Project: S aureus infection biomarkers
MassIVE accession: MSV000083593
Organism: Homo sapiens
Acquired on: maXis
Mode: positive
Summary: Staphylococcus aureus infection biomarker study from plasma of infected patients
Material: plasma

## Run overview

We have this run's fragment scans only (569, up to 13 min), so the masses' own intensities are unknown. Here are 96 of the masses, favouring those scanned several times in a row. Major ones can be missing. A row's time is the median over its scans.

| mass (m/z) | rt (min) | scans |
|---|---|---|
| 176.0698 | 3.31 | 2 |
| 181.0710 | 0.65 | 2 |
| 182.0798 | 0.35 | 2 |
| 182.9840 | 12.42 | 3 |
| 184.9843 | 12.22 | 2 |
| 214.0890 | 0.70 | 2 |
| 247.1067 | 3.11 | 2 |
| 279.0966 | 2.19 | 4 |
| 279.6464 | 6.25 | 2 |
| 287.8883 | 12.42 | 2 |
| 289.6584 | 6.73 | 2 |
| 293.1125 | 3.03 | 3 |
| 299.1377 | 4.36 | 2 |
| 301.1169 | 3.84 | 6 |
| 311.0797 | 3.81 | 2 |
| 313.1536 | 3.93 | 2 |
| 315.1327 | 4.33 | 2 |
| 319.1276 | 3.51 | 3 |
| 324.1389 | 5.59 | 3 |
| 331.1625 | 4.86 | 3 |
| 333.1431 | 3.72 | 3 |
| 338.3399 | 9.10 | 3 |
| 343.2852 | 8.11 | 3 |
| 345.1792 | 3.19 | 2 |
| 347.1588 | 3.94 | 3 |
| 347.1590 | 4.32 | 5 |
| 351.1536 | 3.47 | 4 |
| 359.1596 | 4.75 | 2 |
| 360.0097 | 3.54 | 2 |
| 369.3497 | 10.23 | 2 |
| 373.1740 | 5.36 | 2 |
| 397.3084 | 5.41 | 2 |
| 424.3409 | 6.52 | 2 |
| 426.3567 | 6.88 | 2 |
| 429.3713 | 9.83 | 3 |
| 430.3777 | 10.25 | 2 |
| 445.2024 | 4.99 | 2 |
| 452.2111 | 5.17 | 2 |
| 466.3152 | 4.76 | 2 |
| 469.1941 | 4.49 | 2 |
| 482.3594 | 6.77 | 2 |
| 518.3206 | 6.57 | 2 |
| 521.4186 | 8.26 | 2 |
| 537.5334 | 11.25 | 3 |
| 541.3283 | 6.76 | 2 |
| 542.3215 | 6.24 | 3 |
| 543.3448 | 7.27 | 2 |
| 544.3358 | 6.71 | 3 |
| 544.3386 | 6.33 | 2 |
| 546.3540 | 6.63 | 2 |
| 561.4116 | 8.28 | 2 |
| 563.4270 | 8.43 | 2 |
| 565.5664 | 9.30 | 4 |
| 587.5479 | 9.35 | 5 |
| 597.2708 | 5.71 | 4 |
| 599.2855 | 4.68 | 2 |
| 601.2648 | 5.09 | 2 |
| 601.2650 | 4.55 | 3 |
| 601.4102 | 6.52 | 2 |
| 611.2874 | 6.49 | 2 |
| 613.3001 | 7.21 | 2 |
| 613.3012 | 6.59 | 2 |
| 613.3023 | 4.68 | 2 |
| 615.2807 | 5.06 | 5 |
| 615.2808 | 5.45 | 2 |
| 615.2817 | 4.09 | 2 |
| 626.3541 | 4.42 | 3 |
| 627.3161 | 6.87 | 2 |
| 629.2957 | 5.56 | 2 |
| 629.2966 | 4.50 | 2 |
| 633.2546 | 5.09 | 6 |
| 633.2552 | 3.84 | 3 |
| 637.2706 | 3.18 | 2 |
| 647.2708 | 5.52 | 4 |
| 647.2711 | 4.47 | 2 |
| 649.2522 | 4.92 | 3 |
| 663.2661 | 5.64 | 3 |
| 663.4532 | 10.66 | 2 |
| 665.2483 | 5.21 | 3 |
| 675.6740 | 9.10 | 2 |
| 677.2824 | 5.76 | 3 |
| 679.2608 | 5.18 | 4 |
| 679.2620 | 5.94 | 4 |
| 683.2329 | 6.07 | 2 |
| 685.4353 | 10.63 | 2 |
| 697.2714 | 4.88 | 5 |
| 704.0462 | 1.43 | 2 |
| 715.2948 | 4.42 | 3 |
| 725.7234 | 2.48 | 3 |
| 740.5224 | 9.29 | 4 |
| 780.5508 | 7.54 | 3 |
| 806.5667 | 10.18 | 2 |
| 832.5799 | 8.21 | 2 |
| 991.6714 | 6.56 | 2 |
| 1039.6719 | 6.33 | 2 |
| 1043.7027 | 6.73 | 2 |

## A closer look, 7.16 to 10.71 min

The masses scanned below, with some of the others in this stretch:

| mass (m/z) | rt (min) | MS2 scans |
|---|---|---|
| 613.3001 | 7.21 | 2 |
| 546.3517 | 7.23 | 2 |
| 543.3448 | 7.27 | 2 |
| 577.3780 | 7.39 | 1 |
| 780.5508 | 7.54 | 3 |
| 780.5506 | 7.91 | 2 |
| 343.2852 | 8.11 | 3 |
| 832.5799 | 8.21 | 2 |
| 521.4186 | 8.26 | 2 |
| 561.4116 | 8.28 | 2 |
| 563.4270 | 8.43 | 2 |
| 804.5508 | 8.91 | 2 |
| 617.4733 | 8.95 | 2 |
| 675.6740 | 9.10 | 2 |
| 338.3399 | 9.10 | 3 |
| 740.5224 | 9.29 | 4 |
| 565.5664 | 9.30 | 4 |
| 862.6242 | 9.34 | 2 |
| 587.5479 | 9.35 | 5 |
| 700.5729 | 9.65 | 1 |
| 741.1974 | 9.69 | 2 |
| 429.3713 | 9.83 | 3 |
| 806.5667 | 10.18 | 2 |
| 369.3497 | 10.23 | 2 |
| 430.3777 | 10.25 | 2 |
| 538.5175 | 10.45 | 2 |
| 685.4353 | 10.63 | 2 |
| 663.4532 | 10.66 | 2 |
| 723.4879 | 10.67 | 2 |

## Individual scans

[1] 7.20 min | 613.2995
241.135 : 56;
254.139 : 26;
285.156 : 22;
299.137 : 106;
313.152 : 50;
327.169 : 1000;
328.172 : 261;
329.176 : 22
Best ion formula, uncertain: C35H41N4O6+.
Fragment ions:
299.137 C17H19N2O3+
313.152 C18H21N2O3+
327.169 C19H23N2O3+

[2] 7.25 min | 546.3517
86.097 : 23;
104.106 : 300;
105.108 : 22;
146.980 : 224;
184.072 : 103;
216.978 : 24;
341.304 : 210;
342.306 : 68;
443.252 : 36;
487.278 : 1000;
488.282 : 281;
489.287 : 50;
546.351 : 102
LPC 18:0, C26H54NO7P, [M+Na]+ (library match).
Fragment ions:
104.106 C5H14NO+
146.980 C2H5NaO4P+
341.304 C21H41O3+
443.252 C21H41NaO6P+
487.278 C23H45NaO7P+ loss of C3H9N
546.351 C26H54NNaO7P+ (precursor)

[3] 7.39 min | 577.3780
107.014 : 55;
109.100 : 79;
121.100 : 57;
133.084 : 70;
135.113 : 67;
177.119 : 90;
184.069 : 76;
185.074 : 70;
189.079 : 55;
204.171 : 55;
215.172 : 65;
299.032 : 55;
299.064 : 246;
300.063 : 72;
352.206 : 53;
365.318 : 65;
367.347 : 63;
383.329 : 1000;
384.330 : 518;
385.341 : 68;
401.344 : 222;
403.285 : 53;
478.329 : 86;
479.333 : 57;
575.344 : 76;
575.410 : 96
Losses from the precursor: C6H8O6 to 401.344. Low-mass fragments fit 109.100 C8H13+.

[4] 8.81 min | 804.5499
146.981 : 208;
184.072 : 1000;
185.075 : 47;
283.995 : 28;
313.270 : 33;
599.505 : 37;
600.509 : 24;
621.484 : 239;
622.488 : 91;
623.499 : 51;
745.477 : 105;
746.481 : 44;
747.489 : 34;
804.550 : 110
Lipid PC 38:7 (C46H78NO8P, [M+H]+); chains and positions are not fixed.
Fragment ions:
184.072 C5H15NO4P+
745.477 C43H70O8P+ loss of C3H9N
804.550 C46H79NO8P+ (precursor)

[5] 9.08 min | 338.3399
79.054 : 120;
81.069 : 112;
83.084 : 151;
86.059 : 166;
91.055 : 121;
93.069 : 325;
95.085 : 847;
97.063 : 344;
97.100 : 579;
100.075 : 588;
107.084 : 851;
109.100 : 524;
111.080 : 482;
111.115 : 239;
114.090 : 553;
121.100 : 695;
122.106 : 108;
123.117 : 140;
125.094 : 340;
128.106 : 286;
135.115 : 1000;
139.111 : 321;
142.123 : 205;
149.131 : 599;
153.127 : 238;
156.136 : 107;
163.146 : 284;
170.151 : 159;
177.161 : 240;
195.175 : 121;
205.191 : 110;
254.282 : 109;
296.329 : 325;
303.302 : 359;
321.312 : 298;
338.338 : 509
C22H43NO, [M+H]+: FA 22:1 amide or an isomer (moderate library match).
Fragment ions:
95.085 C7H11+
97.100 C7H13+
100.075 C5H10NO+
107.084 C8H11+
109.100 C8H13+
111.115 C8H15+
114.090 C6H12NO+
121.100 C9H13+
123.117 C9H15+
125.094 C8H13O+
128.106 C7H14NO+
135.115 C10H15+
139.111 C9H15O+
142.123 C8H16NO+
149.131 C11H17+
153.127 C10H17O+
156.136 C9H18NO+
163.146 C12H19+
177.161 C13H21+
296.329 C20H42N+ loss of C2H2O
303.302 C22H39+ loss of H2O + NH3
321.312 C22H41O+ loss of NH3
338.338 C22H44NO+ (precursor)

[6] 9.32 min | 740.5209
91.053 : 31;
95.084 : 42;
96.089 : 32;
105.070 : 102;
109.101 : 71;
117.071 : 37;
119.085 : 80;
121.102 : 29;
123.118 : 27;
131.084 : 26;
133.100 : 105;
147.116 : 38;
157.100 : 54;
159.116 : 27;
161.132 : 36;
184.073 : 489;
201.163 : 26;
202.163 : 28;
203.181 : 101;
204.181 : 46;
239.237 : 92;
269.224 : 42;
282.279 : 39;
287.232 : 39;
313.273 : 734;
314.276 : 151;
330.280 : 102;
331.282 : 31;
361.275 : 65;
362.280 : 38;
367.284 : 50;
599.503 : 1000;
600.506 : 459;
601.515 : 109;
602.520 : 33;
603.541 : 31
Composition C41H75NO8P+; not identified further. Likely class: Glycerophospholipids.
Fragment ions:
95.084 C7H11+
105.070 C8H9+
109.101 C8H13+
119.085 C9H11+
133.100 C10H13+
157.100 C12H13+
184.073 C5H15NO4P+
239.237 C16H31O+
269.224 C20H29+
313.273 C19H37O3+
330.280 C22H36NO+
367.284 C22H39O4+
599.503 C39H67O4+
601.515 C39H69O4+

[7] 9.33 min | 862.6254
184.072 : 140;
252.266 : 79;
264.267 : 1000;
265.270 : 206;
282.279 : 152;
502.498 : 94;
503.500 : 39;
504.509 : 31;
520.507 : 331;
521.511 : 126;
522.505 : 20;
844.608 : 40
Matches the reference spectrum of Hex2Cer 18:1;O2/16:0: C46H87NO13, ion [M+H]+. Double-bond positions are not determined.
Fragment ions:
252.266 C17H34N+
264.267 C18H34N+
282.279 C18H36NO+
502.498 C34H64NO+
520.507 C34H66NO2+

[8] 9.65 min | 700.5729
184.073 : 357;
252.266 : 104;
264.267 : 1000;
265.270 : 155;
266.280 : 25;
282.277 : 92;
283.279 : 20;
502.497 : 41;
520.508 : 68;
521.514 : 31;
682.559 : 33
Lipid: HexCer 18:1;O2/16:0 (C40H77NO8, [M+H]+).
Fragment ions:
252.266 C17H34N+
264.267 C18H34N+
282.277 C18H36NO+
502.497 C34H64NO+
520.508 C34H66NO2+

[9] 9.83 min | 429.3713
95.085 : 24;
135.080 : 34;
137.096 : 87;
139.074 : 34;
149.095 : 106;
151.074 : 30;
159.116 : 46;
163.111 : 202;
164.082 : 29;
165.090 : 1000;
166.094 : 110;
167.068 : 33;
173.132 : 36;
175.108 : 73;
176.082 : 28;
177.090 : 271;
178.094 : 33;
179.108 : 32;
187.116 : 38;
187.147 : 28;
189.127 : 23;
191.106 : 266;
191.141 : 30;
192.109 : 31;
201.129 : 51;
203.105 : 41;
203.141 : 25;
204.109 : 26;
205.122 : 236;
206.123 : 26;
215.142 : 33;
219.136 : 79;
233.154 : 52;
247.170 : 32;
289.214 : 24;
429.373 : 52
Composition C29H49O2+; not identified further. Likely class: Prenol lipids.
Fragment ions:
137.096 C9H13O+
149.095 C10H13O+
159.116 C12H15+
163.111 C11H15O+
165.090 C10H13O2+
177.090 C11H13O2+
191.106 C12H15O2+
203.105 C13H15O2+
205.122 C13H17O2+
219.136 C14H19O2+
233.154 C15H21O2+
429.373 C29H49O2+ (precursor)
Structure candidates, most likely first:
Cc1c(C)c2c(c(C)c1O)C=CC(C)(CCCC(C)CCCC(C)CCCC(C)C)O2 as [M+H]+ (12%)
Tocopherylquinone, CC1=C(C)C(=O)C(CCC(C)(O)CCCC(C)CCCC(C)CCCC(C)C)=C(C)C1=O as [M+H-H2O]+ (9%)
Cc1c(C)c2c(c(C)c1O)CCC(C)(CCCC(C)CCCC(C)CCCC(C)(C)O)O2 as [M+H-H2O]+ (4%)
13-hydroxy-alpha-tocopherol, Cc1c(C)c2c(c(C)c1O)CCC(C)(CCCC(C)CCCC(C)CCCC(C)CO)O2 as [M+H-H2O]+ (3%)
not listed (72%)

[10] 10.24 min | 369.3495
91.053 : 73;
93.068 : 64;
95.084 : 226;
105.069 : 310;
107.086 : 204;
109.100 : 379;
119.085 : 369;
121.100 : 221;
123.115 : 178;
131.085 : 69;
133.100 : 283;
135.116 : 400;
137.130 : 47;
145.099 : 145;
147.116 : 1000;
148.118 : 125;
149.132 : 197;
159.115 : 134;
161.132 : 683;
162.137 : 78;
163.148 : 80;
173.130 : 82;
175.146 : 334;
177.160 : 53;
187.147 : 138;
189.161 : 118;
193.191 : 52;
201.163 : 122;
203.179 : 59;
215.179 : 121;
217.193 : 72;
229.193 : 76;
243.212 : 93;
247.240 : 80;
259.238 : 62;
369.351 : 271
Composition C27H45+; not identified further.
Fragment ions:
91.053 C7H7+
93.068 C7H9+
95.084 C7H11+
105.069 C8H9+
107.086 C8H11+
109.100 C8H13+
119.085 C9H11+
121.100 C9H13+
123.115 C9H15+
131.085 C10H11+
133.100 C10H13+
135.116 C10H15+
137.130 C10H17+
145.099 C11H13+
147.116 C11H15+
149.132 C11H17+
159.115 C12H15+
161.132 C12H17+
163.148 C12H19+
173.130 C13H17+
175.146 C13H19+
187.147 C14H19+
189.161 C14H21+
201.163 C15H21+
203.179 C15H23+
215.179 C16H23+
217.193 C16H25+
229.193 C17H25+
247.240 C18H31+
259.238 C19H31+
369.351 C27H45+ (precursor)

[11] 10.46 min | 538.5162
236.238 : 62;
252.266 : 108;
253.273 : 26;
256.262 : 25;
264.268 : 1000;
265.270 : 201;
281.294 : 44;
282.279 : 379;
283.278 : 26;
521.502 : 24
Lipid: Cer 18:1;O2/16:0 (C34H67NO3, [M+H]+).
Fragment ions:
236.238 C16H30N+
252.266 C17H34N+
264.268 C18H34N+
282.279 C18H36NO+

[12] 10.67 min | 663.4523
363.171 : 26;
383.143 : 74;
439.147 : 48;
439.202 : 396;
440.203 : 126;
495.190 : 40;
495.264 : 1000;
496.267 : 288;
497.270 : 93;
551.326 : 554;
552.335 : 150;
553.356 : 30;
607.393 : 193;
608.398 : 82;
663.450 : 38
Level 2: Tris(2,4-di-tert-butylphenyl)phosphate | C42H63O4P | [M+H]+ | CC(C)(C)c1ccc(OP(=O)(Oc2ccc(C(C)(C)C)cc2C(C)(C)C)Oc2ccc(C(C)(C)C)cc2C(C)(C)C)c(C(C)(C)C)c1.
Fragment ions:
439.202 C26H32O4P+
495.264 C30H40O4P+
551.326 C34H48O4P+
607.393 C38H56O4P+ loss of C4H8
663.450 C42H64O4P+ (precursor)

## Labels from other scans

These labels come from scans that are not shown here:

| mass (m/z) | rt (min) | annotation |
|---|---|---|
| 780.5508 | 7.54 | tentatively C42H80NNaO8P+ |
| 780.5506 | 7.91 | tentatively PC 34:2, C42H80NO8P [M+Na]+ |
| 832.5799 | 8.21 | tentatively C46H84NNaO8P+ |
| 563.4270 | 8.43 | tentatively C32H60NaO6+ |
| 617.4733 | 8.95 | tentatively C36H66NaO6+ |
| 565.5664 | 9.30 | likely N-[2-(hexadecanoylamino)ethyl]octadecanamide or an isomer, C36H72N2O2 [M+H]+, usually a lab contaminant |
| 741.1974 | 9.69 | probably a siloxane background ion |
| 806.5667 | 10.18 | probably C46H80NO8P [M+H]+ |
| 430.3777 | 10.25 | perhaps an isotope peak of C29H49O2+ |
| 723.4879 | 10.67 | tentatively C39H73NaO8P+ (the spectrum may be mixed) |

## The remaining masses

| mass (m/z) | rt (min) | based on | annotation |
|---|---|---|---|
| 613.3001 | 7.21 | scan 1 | tentatively C35H41N4O6+ |
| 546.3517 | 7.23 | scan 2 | putatively LPC 18:0, C26H54NO7P [M+Na]+ |
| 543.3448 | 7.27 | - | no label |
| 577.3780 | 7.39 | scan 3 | no label |
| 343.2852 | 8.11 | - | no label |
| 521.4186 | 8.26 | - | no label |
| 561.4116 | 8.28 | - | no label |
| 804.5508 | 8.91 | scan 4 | PC 38:7, C46H78NO8P [M+H]+ |
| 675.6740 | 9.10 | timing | probably [2M+H]+ of the molecule that gives 338.3399 (tentatively FA 22:1 amide or an isomer), usually a lab contaminant |
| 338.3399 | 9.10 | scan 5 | tentatively FA 22:1 amide or an isomer, C22H43NO [M+H]+, usually a lab contaminant |
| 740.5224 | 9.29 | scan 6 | C41H75NO8P+ |
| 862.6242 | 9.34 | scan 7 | putatively Hex2Cer 18:1;O2/16:0, C46H87NO13 [M+H]+ |
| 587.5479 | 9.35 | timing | probably [M+Na]+ of the molecule that gives 565.5664 (likely N-[2-(hexadecanoylamino)ethyl]octadecanamide or an isomer), usually a lab contaminant |
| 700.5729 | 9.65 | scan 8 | HexCer 18:1;O2/16:0, C40H77NO8 [M+H]+ |
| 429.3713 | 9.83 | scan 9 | C29H49O2+ |
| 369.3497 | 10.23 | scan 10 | C27H45+ |
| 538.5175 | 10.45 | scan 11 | Cer 18:1;O2/16:0, C34H67NO3 [M+H]+ |
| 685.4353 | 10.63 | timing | probably [M+Na]+ of the molecule that gives 663.4532 (putatively Tris(2,4-di-tert-butylphenyl)phosphate), usually a lab contaminant |
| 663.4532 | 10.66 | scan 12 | putatively Tris(2,4-di-tert-butylphenyl)phosphate, C42H63O4P [M+H]+, usually a lab contaminant |

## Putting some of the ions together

- At 9.10 min, 2 masses probably come from one molecule, tentatively FA 22:1 amide or an isomer (C22H43NO), usually a lab contaminant: 338.3399 [M+H]+ and 675.6740 [2M+H]+.
- At 9.30 min, 2 masses probably come from one molecule, likely N-[2-(hexadecanoylamino)ethyl]octadecanamide or an isomer (C36H72N2O2), usually a lab contaminant: 565.5664 [M+H]+ and 587.5479 [M+Na]+.
- At 10.66 min, 2 masses probably come from one molecule, putatively Tris(2,4-di-tert-butylphenyl)phosphate (C42H63O4P), usually a lab contaminant: 663.4532 [M+H]+ and 685.4353 [M+Na]+.